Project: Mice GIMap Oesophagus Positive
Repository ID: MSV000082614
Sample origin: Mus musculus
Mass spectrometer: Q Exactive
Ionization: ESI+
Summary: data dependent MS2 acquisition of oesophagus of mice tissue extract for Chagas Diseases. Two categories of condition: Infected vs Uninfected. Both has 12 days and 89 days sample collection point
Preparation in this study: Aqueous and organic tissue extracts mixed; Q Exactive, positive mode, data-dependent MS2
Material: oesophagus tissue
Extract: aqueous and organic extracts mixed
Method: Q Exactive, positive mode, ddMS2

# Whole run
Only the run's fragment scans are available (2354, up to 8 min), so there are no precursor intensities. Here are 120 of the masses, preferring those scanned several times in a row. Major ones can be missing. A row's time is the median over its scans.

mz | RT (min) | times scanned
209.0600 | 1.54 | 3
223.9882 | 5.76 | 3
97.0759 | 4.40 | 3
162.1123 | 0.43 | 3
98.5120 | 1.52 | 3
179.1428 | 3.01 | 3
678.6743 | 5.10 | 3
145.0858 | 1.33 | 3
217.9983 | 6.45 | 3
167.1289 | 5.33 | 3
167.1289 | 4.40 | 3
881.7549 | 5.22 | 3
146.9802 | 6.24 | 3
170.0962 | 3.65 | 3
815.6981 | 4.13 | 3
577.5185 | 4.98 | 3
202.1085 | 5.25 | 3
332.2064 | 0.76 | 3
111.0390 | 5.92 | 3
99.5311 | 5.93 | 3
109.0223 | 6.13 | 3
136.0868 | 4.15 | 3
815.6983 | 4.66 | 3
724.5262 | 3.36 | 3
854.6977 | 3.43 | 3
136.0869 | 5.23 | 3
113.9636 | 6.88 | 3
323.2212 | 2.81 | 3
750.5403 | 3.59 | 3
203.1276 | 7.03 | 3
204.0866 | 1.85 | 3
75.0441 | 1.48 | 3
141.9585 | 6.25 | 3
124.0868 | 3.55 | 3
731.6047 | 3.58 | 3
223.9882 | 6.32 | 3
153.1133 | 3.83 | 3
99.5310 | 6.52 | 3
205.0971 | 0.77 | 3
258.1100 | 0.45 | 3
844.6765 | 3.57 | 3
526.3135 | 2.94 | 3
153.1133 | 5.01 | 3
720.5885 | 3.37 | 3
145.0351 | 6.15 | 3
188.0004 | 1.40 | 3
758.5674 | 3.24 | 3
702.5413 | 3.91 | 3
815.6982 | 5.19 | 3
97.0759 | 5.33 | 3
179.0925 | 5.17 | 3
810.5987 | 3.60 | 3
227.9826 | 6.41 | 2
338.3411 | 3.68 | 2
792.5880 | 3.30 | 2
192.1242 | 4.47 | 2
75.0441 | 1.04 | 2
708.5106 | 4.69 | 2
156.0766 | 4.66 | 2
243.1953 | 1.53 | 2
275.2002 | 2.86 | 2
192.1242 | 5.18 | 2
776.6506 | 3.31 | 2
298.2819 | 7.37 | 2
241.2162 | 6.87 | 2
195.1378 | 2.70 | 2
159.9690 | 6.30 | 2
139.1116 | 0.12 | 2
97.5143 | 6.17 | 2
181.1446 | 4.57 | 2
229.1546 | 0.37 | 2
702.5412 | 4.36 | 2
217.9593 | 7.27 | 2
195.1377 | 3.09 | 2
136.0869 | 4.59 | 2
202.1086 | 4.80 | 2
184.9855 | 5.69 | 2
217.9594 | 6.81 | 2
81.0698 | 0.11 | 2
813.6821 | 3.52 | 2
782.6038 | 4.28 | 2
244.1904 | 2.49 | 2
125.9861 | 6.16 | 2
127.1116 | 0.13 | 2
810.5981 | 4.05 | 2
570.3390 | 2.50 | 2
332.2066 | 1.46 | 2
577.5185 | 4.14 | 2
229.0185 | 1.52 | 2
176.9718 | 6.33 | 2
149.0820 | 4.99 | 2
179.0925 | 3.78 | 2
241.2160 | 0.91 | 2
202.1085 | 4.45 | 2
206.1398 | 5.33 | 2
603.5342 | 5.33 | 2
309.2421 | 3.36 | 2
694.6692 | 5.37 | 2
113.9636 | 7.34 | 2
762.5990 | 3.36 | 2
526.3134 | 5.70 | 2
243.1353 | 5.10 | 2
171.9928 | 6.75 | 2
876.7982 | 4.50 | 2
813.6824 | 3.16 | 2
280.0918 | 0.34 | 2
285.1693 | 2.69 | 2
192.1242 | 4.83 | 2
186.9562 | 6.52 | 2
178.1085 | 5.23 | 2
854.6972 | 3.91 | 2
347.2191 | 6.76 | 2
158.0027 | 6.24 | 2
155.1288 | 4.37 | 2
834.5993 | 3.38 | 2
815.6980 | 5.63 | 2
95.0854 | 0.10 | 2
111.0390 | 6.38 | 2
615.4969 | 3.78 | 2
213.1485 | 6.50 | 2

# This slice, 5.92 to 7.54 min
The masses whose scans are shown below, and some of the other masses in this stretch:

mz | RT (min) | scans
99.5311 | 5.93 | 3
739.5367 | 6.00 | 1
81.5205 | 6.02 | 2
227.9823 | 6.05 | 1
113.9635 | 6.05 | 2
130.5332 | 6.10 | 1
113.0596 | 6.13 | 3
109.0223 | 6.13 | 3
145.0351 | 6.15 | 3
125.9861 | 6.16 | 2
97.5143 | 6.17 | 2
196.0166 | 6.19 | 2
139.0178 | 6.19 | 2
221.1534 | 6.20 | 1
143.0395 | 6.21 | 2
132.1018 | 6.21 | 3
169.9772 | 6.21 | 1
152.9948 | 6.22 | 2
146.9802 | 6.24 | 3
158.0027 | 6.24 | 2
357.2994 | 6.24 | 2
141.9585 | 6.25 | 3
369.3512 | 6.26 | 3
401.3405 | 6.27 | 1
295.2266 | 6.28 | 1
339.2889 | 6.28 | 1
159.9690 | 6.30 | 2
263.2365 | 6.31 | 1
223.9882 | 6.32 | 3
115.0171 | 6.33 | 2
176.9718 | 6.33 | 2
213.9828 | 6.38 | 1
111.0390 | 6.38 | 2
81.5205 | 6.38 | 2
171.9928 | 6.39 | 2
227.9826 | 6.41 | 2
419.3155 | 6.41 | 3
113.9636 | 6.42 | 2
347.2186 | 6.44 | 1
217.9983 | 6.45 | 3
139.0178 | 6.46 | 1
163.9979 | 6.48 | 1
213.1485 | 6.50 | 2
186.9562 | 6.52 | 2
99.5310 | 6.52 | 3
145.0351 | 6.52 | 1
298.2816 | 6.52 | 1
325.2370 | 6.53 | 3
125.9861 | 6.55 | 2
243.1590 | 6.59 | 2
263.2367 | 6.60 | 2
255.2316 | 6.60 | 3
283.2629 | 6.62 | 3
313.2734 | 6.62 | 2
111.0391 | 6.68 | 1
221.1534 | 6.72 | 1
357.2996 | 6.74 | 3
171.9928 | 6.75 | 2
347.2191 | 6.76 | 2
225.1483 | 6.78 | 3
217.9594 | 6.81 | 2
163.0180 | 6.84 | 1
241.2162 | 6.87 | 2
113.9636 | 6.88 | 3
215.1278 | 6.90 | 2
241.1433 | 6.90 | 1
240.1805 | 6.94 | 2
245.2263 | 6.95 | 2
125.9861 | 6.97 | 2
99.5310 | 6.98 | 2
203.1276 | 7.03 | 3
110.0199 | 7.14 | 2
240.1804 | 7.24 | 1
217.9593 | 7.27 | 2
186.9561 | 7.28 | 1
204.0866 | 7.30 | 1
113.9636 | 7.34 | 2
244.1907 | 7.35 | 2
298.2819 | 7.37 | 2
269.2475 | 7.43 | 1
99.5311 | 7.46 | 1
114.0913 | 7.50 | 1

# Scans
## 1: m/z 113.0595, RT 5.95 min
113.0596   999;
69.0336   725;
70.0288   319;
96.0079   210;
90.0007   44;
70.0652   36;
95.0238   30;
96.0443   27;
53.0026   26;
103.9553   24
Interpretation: The ion is C6H9O2+. Confidence 0.99. Likely class: Carboxylic acids and derivatives.
Annotated peaks: 113.0596 C6H9O2+ precursor; 69.0336 C4H5O+ loss of C2H4O
Chance of each structure for C6H10O3 [M+H-H2O]+: (Hydroxyethyl)methacrylate, C=C(C)C(=O)OCCO (37%); other (63%)

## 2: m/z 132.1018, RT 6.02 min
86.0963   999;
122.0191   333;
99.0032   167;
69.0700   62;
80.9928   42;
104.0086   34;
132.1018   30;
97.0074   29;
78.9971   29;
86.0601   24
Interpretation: Ion C6H14NO2+, likely [M+H]+ of C6H13NO2; structure open. Confidence 0.99. Likely class: Carboxylic acids and derivatives.
Annotated peaks: 132.1018 C6H14NO2+ precursor; 86.0963 C5H12N+ loss of CH2O2; 69.0700 C5H9+ loss of CH5NO2
Chance of each structure for C6H13NO2 [M+H]+: Leucine, CC(C)CC(N)C(=O)O (15%); Isoleucine, CCC(C)C(N)C(=O)O (13%); Norleucine, CCCCC(N)C(=O)O (3%); other (69%)

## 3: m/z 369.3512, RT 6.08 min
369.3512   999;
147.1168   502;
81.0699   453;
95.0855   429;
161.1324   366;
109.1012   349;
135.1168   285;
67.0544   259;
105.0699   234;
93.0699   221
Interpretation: The ion is C27H45+. Confidence 1.00.
Annotated peaks: 369.3512 C27H45+ precursor; 161.1324 C12H17+; 147.1168 C11H15+; 135.1168 C10H15+; 109.1012 C8H13+; 105.0699 C8H9+; 95.0855 C7H11+; 93.0699 C7H9+; 81.0699 C6H9+; 67.0544 C5H7+

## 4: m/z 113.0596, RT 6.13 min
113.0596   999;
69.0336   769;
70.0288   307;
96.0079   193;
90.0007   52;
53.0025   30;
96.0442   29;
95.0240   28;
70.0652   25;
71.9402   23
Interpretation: The ion is C6H9O2+. Confidence 0.99.
Annotated peaks: 113.0596 C6H9O2+ precursor; 69.0336 C4H5O+ loss of C2H4O
Chance of each structure for C6H10O3 [M+H-H2O]+: (Hydroxyethyl)methacrylate, C=C(C)C(=O)OCCO (37%); other (63%)

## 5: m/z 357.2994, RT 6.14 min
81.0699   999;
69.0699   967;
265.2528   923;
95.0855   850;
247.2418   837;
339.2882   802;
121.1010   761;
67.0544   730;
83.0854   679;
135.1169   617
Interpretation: [M+H]+ of MG 18:1, C21H40O4. Confidence 0.95.
Annotated peaks: 339.2882 C21H39O3+ loss of H2O; 265.2528 C18H33O+ loss of C3H8O3; 247.2418 C18H31+; 135.1169 C10H15+; 95.0855 C7H11+; 83.0854 C6H11+; 81.0699 C6H9+; 69.0699 C5H9+; 67.0544 C5H7+

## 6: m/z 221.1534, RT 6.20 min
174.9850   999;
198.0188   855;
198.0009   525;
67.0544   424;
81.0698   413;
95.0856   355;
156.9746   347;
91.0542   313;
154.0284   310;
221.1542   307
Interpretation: Best ion formula, uncertain: C14H21O2+.

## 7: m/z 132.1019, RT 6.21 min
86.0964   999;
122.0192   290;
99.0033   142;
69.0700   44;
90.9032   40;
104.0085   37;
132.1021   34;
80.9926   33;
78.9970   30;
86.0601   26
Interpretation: Ion C6H14NO2+, likely [M+H]+ of C6H13NO2; structure open. Confidence 0.99. Likely class: Carboxylic acids and derivatives.
Annotated peaks: 132.1021 C6H14NO2+ precursor; 86.0964 C5H12N+ loss of CH2O2; 69.0700 C5H9+ loss of CH5NO2
Chance of each structure for C6H13NO2 [M+H]+: Leucine, CC(C)CC(N)C(=O)O (15%); Isoleucine, CCC(C)C(N)C(=O)O (13%); Norleucine, CCCCC(N)C(=O)O (3%); other (69%)

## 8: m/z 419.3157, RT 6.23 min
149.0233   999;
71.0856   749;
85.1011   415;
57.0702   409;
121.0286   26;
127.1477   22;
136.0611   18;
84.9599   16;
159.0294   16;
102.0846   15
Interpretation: C26H43O4+ fits the precursor's mass; [M+H]+ of C26H42O4. Structure not assigned.
Annotated peaks: 149.0233 C8H5O3+; 85.1011 C6H13+; 71.0856 C5H11+; 57.0702 C4H9+

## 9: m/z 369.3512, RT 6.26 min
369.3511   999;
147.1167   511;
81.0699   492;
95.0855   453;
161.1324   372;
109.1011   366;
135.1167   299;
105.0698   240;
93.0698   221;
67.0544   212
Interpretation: The ion is C27H45+. Confidence 1.00. Likely class: Steroids and steroid derivatives.
Annotated peaks: 369.3511 C27H45+ precursor; 161.1324 C12H17+; 147.1167 C11H15+; 135.1167 C10H15+; 109.1011 C8H13+; 105.0698 C8H9+; 95.0855 C7H11+; 93.0698 C7H9+; 81.0699 C6H9+; 67.0544 C5H7+

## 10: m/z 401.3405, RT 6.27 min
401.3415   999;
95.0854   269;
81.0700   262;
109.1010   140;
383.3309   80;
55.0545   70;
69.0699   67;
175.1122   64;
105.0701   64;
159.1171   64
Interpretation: Ion C27H45O2+, likely [M+H]+ of C27H44O2; structure open. Confidence 0.89. Likely class: Steroids and steroid derivatives.
Annotated peaks: 401.3415 C27H45O2+ precursor; 383.3309 C27H43O+ loss of H2O; 175.1122 C12H15O+; 159.1171 C12H15+; 109.1010 C8H13+; 105.0701 C8H9+; 95.0854 C7H11+; 81.0700 C6H9+; 69.0699 C5H9+; 55.0545 C4H7+

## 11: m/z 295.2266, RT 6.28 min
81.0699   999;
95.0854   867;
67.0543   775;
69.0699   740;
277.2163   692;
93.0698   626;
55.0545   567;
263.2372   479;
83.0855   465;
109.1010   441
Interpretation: The ion is C18H31O3+. Confidence 1.00.
Annotated peaks: 277.2163 C18H29O2+ loss of H2O; 109.1010 C8H13+ loss of C10H18O3; 95.0854 C7H11+; 93.0698 C7H9+; 83.0855 C6H11+; 81.0699 C6H9+; 69.0699 C5H9+; 67.0543 C5H7+; 55.0545 C4H7+

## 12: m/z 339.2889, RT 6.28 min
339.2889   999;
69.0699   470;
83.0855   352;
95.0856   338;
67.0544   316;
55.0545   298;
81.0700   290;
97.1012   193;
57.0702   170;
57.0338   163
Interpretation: The ion is C21H39O3+. Confidence 1.00.
Annotated peaks: 339.2889 C21H39O3+ precursor; 97.1012 C7H13+; 95.0856 C7H11+; 83.0855 C6H11+; 81.0700 C6H9+; 69.0699 C5H9+; 67.0544 C5H7+; 57.0702 C4H9+; 57.0338 C3H5O+; 55.0545 C4H7+

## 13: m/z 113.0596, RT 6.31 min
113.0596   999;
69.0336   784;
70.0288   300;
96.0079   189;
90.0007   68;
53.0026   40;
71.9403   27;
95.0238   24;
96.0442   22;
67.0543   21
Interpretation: The ion is C6H9O2+. Confidence 0.99. Likely class: Carboxylic acids and derivatives.
Annotated peaks: 113.0596 C6H9O2+ precursor; 69.0336 C4H5O+ loss of C2H4O; 53.0026 C3HO+ loss of C3H8O
Chance of each structure for C6H10O3 [M+H-H2O]+: (Hydroxyethyl)methacrylate, C=C(C)C(=O)OCCO (37%); other (63%)

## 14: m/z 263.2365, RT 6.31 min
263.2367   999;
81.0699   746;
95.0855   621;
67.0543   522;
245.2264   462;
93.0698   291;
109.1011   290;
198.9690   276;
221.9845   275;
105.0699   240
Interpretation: The ion is C18H31O+. Confidence 1.00. Likely class: Fatty Acyls.
Annotated peaks: 263.2367 C18H31O+ precursor; 245.2264 C18H29+ loss of H2O; 109.1011 C8H13+ loss of C10H18O; 105.0699 C8H9+ loss of C10H22O; 95.0855 C7H11+ loss of C11H20O; 93.0698 C7H9+ loss of C11H22O; 81.0699 C6H9+ loss of C12H22O; 67.0543 C5H7+ loss of C13H24O

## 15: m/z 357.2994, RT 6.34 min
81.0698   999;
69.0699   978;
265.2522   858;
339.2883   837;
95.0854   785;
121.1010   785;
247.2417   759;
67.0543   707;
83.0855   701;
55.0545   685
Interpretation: [M+H]+ of MG 18:1, C21H40O4. Confidence 0.96.
Annotated peaks: 339.2883 C21H39O3+ loss of H2O; 265.2522 C18H33O+ loss of C3H8O3; 247.2417 C18H31+; 95.0854 C7H11+; 83.0855 C6H11+; 81.0698 C6H9+; 69.0699 C5H9+; 67.0543 C5H7+; 55.0545 C4H7+

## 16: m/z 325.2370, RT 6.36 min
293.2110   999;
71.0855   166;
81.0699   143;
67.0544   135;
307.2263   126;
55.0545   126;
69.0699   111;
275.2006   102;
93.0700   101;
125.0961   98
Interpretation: The ion is C19H33O4+. Confidence 1.00.
Annotated peaks: 307.2263 C19H31O3+ loss of H2O; 293.2110 C18H29O3+ loss of CH4O; 275.2006 C18H27O2+; 125.0961 C8H13O+; 93.0700 C7H9+; 81.0699 C6H9+; 71.0855 C5H11+; 69.0699 C5H9+; 67.0544 C5H7+; 55.0545 C4H7+

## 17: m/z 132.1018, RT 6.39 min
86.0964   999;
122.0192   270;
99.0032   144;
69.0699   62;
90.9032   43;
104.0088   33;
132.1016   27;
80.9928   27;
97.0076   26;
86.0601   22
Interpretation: Ion C6H14NO2+, likely [M+H]+ of C6H13NO2; structure open. Confidence 0.99. Likely class: Carboxylic acids and derivatives.
Annotated peaks: 132.1016 C6H14NO2+ precursor; 86.0964 C5H12N+ loss of CH2O2; 69.0699 C5H9+ loss of CH5NO2
Chance of each structure for C6H13NO2 [M+H]+: Leucine, CC(C)CC(N)C(=O)O (15%); Isoleucine, CCC(C)C(N)C(=O)O (13%); Norleucine, CCCCC(N)C(=O)O (3%); other (69%)

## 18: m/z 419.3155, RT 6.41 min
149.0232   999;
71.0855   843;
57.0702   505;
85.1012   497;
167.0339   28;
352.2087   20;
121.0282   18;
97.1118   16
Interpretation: C26H43O4+ fits the precursor's mass; [M+H]+ of C26H42O4. Structure not assigned.
Annotated peaks: 149.0232 C8H5O3+; 85.1012 C6H13+; 71.0855 C5H11+; 57.0702 C4H9+

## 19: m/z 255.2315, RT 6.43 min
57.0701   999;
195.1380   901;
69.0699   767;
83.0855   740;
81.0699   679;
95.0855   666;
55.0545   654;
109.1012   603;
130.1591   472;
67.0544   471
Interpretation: The ion is C16H31O2+. Confidence 1.00. Likely class: Fatty Acyls.
Annotated peaks: 109.1012 C8H13+ loss of C8H18O2; 95.0855 C7H11+ loss of C9H20O2; 83.0855 C6H11+ loss of C10H20O2; 81.0699 C6H9+ loss of C10H22O2; 69.0699 C5H9+ loss of C11H22O2; 67.0544 C5H7+ loss of C11H24O2; 57.0701 C4H9+ loss of C12H22O2; 55.0545 C4H7+

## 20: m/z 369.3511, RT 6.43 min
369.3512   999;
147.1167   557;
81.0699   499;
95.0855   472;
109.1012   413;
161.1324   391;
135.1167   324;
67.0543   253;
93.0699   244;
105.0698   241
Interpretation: The ion is C27H45+. Confidence 1.00. Likely class: Steroids and steroid derivatives.
Annotated peaks: 369.3512 C27H45+ precursor; 161.1324 C12H17+; 147.1167 C11H15+; 135.1167 C10H15+; 109.1012 C8H13+; 105.0698 C8H9+; 95.0855 C7H11+; 93.0699 C7H9+; 81.0699 C6H9+; 67.0543 C5H7+

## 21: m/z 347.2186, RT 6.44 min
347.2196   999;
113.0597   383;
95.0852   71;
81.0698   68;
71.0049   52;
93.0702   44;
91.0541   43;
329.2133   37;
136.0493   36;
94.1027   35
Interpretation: The ion is C19H32NaO4+. Another ion of the same compound would help confirm this. Confidence 0.92.
Annotated peaks: 347.2196 C19H32NaO4+ precursor; 113.0597 C6H9O2+; 95.0852 C7H11+; 93.0702 C7H9+; 91.0541 C7H7+; 81.0698 C6H9+

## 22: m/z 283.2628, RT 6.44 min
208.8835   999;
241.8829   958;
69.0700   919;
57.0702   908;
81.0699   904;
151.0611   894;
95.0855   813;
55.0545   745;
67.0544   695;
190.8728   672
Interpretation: The ion is C18H35O2+. Confidence 1.00.
Annotated peaks: 95.0855 C7H11+ loss of C11H24O2; 81.0699 C6H9+; 69.0700 C5H9+; 67.0544 C5H7+; 57.0702 C4H9+; 55.0545 C4H7+

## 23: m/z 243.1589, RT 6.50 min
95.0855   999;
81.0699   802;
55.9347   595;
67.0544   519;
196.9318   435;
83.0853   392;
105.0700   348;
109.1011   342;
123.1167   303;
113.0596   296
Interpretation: Ion C13H23O4+, likely [M+H]+ of C13H22O4; structure open. Confidence 0.81.
Annotated peaks: 123.1167 C9H15+ loss of C4H8O4; 113.0596 C6H9O2+ loss of C7H14O2; 109.1011 C8H13+ loss of C5H10O4; 105.0700 C8H9+; 95.0855 C7H11+ loss of C6H12O4; 83.0853 C6H11+ loss of C7H12O4; 81.0699 C6H9+ loss of C7H14O4; 67.0544 C5H7+ loss of C8H16O4

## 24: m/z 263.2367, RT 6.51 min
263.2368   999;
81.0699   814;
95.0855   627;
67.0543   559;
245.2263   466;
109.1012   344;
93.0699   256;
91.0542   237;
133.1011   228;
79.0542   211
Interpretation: The ion is C18H31O+. Confidence 1.00. Likely class: Fatty Acyls.
Annotated peaks: 263.2368 C18H31O+ precursor; 245.2263 C18H29+ loss of H2O; 133.1011 C10H13+ loss of C8H18O; 109.1012 C8H13+ loss of C10H18O; 95.0855 C7H11+ loss of C11H20O; 93.0699 C7H9+ loss of C11H22O; 91.0542 C7H7+ loss of C11H24O; 81.0699 C6H9+ loss of C12H22O; 79.0542 C6H7+ loss of C12H24O; 67.0543 C5H7+ loss of C13H24O

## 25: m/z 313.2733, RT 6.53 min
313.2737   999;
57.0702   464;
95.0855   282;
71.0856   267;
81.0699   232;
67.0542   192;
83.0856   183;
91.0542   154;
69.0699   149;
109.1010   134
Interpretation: The ion is C19H37O3+. Confidence 1.00. Likely class: Glycerolipids.
Annotated peaks: 313.2737 C19H37O3+ precursor; 109.1010 C8H13+; 95.0855 C7H11+; 91.0542 C7H7+; 83.0856 C6H11+; 81.0699 C6H9+; 71.0856 C5H11+; 69.0699 C5H9+; 67.0542 C5H7+; 57.0702 C4H9+

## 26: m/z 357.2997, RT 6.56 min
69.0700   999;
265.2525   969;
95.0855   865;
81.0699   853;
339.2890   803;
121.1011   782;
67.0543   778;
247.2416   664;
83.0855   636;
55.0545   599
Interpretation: [M+H]+ of MG 18:1, C21H40O4. Confidence 0.97.
Annotated peaks: 339.2890 C21H39O3+ loss of H2O; 265.2525 C18H33O+ loss of C3H8O3; 247.2416 C18H31+; 95.0855 C7H11+; 83.0855 C6H11+; 81.0699 C6H9+; 69.0700 C5H9+; 67.0543 C5H7+; 55.0545 C4H7+

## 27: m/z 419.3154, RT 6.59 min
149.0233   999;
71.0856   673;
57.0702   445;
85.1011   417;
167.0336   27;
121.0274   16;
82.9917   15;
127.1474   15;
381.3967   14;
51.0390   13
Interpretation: C26H43O4+ fits the precursor's mass; [M+H]+ of C26H42O4. Structure not assigned.
Annotated peaks: 149.0233 C8H5O3+; 85.1011 C6H13+; 71.0856 C5H11+; 57.0702 C4H9+

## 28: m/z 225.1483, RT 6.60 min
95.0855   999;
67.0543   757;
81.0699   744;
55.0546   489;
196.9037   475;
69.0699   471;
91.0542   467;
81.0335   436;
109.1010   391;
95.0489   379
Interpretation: The ion is C13H21O3+. Confidence 0.99.
Annotated peaks: 109.1010 C8H13+ loss of C5H8O3; 95.0855 C7H11+ loss of C6H10O3; 95.0489 C6H7O+ loss of C7H14O2; 91.0542 C7H7+ loss of C6H14O3; 81.0699 C6H9+ loss of C7H12O3; 81.0335 C5H5O+ loss of C8H16O2; 69.0699 C5H9+ loss of C8H12O3; 67.0543 C5H7+ loss of C8H14O3; 55.0546 C4H7+ loss of C9H14O3

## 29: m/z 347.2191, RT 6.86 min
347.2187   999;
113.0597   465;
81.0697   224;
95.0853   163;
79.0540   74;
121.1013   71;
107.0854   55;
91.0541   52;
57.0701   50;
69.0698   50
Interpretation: A weak lead: FA 18:3;O2 methyl ester, C19H32O4, [M+Na]+. Another ion of the same compound would help confirm this. Confidence 0.60.
Annotated peaks: 347.2187 C19H32NaO4+ precursor; 113.0597 C6H9O2+; 107.0854 C8H11+; 95.0853 C7H11+; 91.0541 C7H7+; 81.0697 C6H9+; 79.0540 C6H7+; 69.0698 C5H9+; 57.0701 C4H9+

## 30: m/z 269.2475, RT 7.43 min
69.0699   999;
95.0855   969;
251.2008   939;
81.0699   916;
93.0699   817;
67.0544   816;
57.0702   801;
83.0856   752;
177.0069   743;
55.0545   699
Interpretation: Ion C17H33O2+, likely [M+H]+ of C17H32O2; structure open. Confidence 0.74. Likely class: Fatty Acyls.
Annotated peaks: 95.0855 C7H11+ loss of C10H22O2; 93.0699 C7H9+; 83.0856 C6H11+ loss of C11H22O2; 81.0699 C6H9+ loss of C11H24O2; 69.0699 C5H9+; 67.0544 C5H7+; 57.0702 C4H9+; 55.0545 C4H7+

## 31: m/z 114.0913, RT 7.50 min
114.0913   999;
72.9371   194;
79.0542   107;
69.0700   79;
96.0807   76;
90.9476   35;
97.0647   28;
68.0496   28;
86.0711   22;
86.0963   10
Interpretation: Ion C6H12NO+, likely [M+H]+ of C6H11NO; structure open. Confidence 0.77.
Annotated peaks: 114.0913 C6H12NO+ precursor; 97.0647 C6H9O+ loss of NH3; 96.0807 C6H10N+ loss of H2O; 86.0963 C5H12N+ loss of CO; 79.0542 C6H7+ loss of H2O + NH3; 69.0700 C5H9+ loss of CH3NO; 68.0496 C4H6N+ loss of C2H6O
Chance of each structure: Caprolactam, OC1=NCCCCC1 as [M+H]+ (34%); Aminocaproic acid, NCCCCCC(=O)O as [M+H-H2O]+ (4%); other (62%)

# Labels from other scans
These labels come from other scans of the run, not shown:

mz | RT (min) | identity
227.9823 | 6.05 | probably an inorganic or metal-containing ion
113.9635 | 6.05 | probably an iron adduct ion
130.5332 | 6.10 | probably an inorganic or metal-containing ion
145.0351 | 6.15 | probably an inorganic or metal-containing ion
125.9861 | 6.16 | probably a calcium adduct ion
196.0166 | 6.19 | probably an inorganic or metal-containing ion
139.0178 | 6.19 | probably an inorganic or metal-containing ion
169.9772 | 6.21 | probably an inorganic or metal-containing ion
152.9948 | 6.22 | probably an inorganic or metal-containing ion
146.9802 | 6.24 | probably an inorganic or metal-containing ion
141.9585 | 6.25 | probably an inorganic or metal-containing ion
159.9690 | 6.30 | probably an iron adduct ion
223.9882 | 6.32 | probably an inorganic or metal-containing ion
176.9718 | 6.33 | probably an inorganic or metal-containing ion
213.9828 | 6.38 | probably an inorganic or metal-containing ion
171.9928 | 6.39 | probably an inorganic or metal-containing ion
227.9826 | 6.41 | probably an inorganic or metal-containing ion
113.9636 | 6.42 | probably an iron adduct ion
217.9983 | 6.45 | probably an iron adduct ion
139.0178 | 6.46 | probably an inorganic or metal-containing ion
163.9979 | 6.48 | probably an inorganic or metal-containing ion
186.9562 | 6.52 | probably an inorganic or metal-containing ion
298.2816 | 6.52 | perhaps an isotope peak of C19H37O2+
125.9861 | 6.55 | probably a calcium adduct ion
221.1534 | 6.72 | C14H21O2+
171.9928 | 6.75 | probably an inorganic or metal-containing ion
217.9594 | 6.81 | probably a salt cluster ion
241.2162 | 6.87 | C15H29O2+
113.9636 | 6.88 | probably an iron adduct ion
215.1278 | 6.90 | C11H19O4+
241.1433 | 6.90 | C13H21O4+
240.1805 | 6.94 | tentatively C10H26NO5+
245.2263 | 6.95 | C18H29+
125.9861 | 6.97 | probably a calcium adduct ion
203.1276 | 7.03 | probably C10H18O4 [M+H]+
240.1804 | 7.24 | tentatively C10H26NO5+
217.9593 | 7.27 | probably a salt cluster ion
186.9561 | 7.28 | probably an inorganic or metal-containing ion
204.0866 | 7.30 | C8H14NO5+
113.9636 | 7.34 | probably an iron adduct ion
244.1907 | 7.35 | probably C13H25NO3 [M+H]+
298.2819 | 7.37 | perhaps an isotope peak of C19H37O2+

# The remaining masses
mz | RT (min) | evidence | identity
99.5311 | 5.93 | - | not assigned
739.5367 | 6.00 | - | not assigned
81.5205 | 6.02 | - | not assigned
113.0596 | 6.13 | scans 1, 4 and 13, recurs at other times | C6H9O2+ (perhaps background, or a peak's tail)
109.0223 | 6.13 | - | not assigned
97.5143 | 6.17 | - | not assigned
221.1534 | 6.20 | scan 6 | tentatively C14H21O2+
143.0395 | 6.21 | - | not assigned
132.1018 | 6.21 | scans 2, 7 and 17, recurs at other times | probably C6H13NO2 [M+H]+ (perhaps background, or a peak's tail)
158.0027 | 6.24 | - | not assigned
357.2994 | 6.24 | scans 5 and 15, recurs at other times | MG 18:1, C21H40O4 [M+H]+ (perhaps background, or a peak's tail)
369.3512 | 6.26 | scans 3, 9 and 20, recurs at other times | C27H45+ (perhaps background, or a peak's tail)
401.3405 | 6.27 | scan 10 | probably C27H44O2 [M+H]+
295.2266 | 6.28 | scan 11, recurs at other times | C18H31O3+ (perhaps background, or a peak's tail)
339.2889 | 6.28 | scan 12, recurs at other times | C21H39O3+ (perhaps background, or a peak's tail)
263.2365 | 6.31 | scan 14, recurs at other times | C18H31O+ (perhaps background, or a peak's tail)
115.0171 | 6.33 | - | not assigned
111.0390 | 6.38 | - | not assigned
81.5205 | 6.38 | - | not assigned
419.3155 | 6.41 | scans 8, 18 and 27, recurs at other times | probably C26H42O4 [M+H]+ (perhaps background, or a peak's tail)
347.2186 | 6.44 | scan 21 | probably C19H32NaO4+
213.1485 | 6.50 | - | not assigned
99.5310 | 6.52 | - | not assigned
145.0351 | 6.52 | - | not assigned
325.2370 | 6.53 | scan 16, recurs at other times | C19H33O4+ (perhaps background, or a peak's tail)
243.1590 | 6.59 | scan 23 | probably C13H22O4 [M+H]+
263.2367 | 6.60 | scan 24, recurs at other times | C18H31O+ (perhaps background, or a peak's tail)
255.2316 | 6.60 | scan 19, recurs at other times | C16H31O2+ (perhaps background, or a peak's tail)
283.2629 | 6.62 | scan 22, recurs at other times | C18H35O2+ (perhaps background, or a peak's tail)
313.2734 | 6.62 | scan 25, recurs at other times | C19H37O3+ (perhaps background, or a peak's tail)
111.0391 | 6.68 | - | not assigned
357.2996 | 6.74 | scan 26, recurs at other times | MG 18:1, C21H40O4 [M+H]+ (perhaps background, or a peak's tail)
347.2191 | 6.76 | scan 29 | tentatively FA 18:3;O2 methyl ester, C19H32O4 [M+Na]+
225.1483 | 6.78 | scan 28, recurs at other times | C13H21O3+ (perhaps background, or a peak's tail)
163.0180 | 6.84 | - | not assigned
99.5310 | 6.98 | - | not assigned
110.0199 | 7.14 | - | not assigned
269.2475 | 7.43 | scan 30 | probably C17H32O2 [M+H]+
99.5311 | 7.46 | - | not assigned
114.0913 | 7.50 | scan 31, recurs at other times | probably C6H11NO [M+H]+ (perhaps background, or a peak's tail)